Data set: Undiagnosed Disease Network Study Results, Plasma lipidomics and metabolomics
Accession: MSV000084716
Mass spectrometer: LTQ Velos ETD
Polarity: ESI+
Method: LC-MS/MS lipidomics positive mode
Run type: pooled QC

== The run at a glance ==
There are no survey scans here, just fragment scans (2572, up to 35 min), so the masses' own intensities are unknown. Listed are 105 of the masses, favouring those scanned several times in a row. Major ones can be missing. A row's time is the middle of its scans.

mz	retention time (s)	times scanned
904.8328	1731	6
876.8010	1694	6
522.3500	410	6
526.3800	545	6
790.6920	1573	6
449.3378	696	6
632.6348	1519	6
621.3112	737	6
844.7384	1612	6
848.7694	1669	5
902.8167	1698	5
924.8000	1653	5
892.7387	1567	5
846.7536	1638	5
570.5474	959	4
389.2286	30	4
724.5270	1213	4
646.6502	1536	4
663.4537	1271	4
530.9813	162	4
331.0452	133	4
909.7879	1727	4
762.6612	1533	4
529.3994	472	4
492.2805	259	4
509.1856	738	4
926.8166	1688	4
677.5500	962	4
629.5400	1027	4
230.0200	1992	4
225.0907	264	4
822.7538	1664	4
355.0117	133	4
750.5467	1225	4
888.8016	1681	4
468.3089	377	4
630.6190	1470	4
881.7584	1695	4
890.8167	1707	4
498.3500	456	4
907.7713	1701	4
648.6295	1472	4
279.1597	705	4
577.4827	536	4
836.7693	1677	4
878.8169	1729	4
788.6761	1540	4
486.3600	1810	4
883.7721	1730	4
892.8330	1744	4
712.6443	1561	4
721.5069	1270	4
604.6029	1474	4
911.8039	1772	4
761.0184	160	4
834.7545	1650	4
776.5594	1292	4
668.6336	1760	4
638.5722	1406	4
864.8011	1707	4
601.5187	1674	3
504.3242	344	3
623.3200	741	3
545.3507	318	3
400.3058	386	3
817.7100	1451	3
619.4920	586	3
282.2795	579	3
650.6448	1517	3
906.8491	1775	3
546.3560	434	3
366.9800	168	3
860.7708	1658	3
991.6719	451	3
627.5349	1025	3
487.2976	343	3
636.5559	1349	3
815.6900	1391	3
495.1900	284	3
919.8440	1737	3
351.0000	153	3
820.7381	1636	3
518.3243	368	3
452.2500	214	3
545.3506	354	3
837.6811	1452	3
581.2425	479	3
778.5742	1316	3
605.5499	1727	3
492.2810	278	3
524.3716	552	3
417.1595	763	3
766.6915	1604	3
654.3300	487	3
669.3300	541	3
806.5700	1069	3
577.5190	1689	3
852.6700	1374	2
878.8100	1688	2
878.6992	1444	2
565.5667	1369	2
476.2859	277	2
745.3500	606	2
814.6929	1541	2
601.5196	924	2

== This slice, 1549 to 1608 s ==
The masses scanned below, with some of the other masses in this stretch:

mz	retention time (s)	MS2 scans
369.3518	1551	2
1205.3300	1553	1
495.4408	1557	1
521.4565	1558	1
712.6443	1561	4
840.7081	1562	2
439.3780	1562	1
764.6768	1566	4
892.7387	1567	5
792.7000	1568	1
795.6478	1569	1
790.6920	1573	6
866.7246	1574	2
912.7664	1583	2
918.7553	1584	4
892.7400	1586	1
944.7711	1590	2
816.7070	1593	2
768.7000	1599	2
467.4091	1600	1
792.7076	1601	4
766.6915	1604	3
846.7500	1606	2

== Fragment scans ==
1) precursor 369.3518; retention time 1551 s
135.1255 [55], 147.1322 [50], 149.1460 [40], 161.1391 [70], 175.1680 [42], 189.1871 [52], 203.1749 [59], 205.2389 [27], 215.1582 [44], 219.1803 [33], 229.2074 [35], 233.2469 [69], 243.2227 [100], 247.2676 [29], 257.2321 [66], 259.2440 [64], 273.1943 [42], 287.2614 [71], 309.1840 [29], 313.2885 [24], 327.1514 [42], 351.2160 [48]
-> Neutral losses: C4H8 to 313.2885. Low-mass fragments fit 161.1391 C6H17N4O+. No confident formula. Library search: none.

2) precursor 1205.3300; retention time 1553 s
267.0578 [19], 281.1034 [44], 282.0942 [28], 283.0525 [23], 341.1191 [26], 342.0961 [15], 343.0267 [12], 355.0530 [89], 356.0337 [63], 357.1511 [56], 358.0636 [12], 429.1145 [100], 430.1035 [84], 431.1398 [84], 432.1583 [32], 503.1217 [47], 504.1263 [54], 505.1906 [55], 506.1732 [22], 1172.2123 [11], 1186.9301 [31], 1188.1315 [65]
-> Likely siloxane background ion. A better scan would help confirm this. Confidence 0.93.

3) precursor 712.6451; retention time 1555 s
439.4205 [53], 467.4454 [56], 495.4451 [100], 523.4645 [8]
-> Tentative composition C43H86NO6+.

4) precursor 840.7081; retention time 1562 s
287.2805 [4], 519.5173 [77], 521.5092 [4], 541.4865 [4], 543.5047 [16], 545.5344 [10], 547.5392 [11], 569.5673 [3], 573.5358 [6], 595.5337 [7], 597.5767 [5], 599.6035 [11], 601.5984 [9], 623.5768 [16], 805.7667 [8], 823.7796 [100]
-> Tentative composition C53H94NO6+. A better scan would help confirm this.

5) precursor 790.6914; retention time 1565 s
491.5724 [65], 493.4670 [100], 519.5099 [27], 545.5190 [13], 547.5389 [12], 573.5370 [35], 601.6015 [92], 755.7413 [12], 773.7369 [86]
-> Ion formula C49H92NO6+; adduct and structure open. A better scan would help confirm this.

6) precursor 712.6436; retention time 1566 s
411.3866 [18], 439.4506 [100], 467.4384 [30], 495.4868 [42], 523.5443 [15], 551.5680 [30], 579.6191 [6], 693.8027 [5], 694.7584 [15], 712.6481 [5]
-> Tentative composition C43H86NO6+.

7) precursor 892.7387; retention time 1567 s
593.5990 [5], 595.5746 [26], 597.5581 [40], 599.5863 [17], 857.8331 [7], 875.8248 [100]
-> Tentative composition C57H98NO6+. Much of the strong signal is not assigned to this ion.

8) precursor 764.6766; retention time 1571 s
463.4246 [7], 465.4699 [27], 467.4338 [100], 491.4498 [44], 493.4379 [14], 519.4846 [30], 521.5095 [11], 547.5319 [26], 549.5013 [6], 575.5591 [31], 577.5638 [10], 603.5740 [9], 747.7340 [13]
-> Ion formula C47H90NO6+; adduct and structure open. A better scan would help confirm this.

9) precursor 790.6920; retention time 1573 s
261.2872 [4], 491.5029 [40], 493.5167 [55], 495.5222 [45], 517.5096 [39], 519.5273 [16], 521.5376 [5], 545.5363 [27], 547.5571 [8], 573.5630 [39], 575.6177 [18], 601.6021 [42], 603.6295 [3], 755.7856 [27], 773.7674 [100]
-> Tentative composition C49H92NO6+.

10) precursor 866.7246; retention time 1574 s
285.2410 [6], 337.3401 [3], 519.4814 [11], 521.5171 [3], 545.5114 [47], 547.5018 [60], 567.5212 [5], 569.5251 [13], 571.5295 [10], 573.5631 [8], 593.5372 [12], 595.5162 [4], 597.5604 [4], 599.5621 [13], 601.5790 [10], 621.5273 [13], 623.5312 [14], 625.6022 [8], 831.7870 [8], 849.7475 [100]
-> Tentative composition C55H96NO6+.

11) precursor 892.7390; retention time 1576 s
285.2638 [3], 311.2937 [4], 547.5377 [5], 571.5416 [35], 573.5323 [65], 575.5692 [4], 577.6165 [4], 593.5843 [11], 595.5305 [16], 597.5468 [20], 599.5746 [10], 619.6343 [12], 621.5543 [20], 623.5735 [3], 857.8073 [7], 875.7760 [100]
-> Tentative composition C57H98NO6+.

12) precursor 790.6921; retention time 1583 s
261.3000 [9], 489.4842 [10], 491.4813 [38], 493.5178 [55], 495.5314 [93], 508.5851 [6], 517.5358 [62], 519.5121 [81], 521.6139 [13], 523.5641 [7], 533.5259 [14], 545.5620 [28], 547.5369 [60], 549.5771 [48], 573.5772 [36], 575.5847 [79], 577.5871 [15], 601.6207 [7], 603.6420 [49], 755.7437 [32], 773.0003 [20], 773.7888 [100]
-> Tentative composition C49H92NO6+.

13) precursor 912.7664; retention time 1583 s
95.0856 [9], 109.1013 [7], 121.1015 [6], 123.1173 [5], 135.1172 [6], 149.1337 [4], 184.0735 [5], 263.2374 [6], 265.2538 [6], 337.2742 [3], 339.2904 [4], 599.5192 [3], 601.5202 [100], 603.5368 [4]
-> Tentative composition C57H102NO7+.
Assigned peaks: 603.5368: C39H71O4+ | 601.5202: C39H69O4+ | 339.2904: C21H39O3+ | 265.2538: C18H33O+ | 263.2374: C18H31O+ | 135.1172: C10H15+ | 123.1173: C9H15+ | 121.1015: C9H13+ | 109.1013: C8H13+ | 95.0856: C7H11+

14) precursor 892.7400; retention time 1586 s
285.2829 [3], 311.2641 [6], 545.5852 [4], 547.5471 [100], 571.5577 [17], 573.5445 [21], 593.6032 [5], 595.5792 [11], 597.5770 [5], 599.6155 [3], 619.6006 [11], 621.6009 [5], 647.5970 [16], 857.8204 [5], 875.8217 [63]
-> Tentative composition C57H98NO6+.
Assigned peaks: 647.5970: C42H79O4+ | 619.6006: C41H79O3+ | 595.5792: C42H75O+ | 593.6032: C43H77+ | 573.5445: C35H73O5+ | 547.5471: C37H71O2+

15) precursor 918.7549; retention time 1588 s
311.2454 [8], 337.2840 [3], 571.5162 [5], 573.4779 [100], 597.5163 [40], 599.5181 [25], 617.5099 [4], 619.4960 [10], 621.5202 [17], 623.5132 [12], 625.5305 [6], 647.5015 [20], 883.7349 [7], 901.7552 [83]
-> Ion formula C59H100NO6+; adduct and structure open. Confidence 0.92.
Assigned peaks: 901.7552: C59H99NO5+• | 647.5015: C43H67O4+ | 623.5132: C37H69NO6+• | 599.5181: C43H67O+ | 573.4779: C36H63NO4+•

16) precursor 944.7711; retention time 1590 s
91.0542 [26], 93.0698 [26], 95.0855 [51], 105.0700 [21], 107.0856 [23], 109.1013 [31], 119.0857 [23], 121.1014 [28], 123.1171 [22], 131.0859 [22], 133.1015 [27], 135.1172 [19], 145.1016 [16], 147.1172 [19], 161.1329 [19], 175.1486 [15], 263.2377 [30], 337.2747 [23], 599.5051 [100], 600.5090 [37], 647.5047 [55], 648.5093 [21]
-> [M+NH4]+ of TG 58:10, C61H98O6 (rule-based lipid annotation).
Assigned peaks: 647.5047: C43H67O4+ | 599.5051: C39H67O4+ | 337.2747: C21H37O3+ | 263.2377: C18H31O+ | 175.1486: C13H19+ | 161.1329: C12H17+ | 147.1172: C11H15+ | 145.1016: C11H13+ | 135.1172: C10H15+ | 133.1015: C10H13+ | 131.0859: C10H11+ | 123.1171: C9H15+ | 121.1014: C9H13+ | 119.0857: C9H11+ | 109.1013: C8H13+ | 107.0856: C8H11+ | 105.0700: C8H9+ | 95.0855: C7H11+ | 93.0698: C7H9+ | 91.0542: C7H7+

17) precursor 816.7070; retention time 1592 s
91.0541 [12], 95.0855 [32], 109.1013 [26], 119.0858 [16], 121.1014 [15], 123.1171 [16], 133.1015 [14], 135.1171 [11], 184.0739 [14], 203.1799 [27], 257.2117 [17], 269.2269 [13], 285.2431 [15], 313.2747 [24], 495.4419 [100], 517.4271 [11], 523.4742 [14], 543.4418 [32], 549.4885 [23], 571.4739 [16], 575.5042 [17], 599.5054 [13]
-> triacylglycerol; TG 48:4; C51H90O6; [M+NH4]+.
Assigned peaks: 599.5054: C39H67O4+ | 575.5042: C37H67O4+ | 571.4739: C37H63O4+ | 549.4885: C35H65O4+ | 543.4418: C35H59O4+ | 523.4742: C33H63O4+ | 517.4271: C33H57O4+ | 495.4419: C31H59O4+ | 313.2747: C19H37O3+ | 285.2431: C17H33O3+ | 269.2269: C20H29+ | 257.2117: C15H29O3+ | 203.1799: C15H23+ | 135.1171: C10H15+ | 133.1015: C10H13+ | 123.1171: C9H15+ | 121.1014: C9H13+ | 119.0858: C9H11+ | 109.1013: C8H13+ | 95.0855: C7H11+ | 91.0541: C7H7+

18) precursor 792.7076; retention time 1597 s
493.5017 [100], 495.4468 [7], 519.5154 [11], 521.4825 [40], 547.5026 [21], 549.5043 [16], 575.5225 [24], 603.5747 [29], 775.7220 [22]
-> Tentative composition C49H94NO6+.

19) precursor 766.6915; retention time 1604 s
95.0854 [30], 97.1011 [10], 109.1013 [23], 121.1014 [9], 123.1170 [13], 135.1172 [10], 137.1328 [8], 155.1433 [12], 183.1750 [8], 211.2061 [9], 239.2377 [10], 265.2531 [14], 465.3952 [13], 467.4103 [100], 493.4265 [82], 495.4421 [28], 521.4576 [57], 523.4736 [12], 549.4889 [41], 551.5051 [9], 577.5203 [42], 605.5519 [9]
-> [M+NH4]+ of TG 44:1, C47H88O6 (rule-based lipid annotation).
Assigned peaks: 605.5519: C39H73O4+ (loss of C8H19NO2) | 577.5203: C37H69O4+ (loss of C10H23NO2) | 551.5051: C35H67O4+ | 549.4889: C35H65O4+ | 523.4736: C33H63O4+ | 521.4576: C33H61O4+ | 495.4421: C31H59O4+ | 493.4265: C31H57O4+ | 467.4103: C29H55O4+ | 465.3952: C29H53O4+ | 265.2531: C18H33O+ | 239.2377: C16H31O+ | 211.2061: C14H27O+ | 183.1750: C12H23O+ | 155.1433: C10H19O+ | 137.1328: C10H17+ | 135.1172: C10H15+ | 123.1170: C9H15+ | 121.1014: C9H13+ | 109.1013: C8H13+ | 97.1011: C7H13+ | 95.0854: C7H11+

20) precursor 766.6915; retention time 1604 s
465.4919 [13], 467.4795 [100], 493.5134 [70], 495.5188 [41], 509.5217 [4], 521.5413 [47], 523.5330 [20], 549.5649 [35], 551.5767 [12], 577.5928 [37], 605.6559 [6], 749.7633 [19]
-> Ion formula C47H92NO6+; adduct and structure open. A better scan would help confirm this.

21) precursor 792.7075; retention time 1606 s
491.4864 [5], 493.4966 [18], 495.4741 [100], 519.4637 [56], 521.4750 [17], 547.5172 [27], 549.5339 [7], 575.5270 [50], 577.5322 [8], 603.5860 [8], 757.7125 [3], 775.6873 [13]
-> Tentative composition C49H94NO6+.

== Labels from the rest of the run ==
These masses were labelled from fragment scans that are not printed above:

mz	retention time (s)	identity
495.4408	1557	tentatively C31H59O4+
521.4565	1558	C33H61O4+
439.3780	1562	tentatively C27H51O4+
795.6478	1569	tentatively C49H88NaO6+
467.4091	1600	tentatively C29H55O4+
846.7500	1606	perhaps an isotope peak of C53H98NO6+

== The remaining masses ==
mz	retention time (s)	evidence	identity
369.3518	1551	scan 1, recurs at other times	not assigned (perhaps background, or a peak's tail)
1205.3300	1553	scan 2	probably a siloxane background ion
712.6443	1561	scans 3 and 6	tentatively C43H86NO6+
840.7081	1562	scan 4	tentatively C53H94NO6+
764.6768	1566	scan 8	probably C47H90NO6+
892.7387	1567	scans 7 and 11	tentatively C57H98NO6+ (the spectrum may be mixed)
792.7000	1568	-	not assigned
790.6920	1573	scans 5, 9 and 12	probably C49H92NO6+
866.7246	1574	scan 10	tentatively C55H96NO6+
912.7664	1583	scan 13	tentatively C57H102NO7+
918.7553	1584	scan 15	C59H100NO6+
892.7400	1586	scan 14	tentatively C57H98NO6+
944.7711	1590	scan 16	TG 58:10, C61H98O6 [M+NH4]+
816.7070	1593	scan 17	TG 48:4, C51H90O6 [M+NH4]+
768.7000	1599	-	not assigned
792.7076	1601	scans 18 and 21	tentatively C49H94NO6+
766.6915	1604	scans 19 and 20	TG 44:1, C47H88O6 [M+NH4]+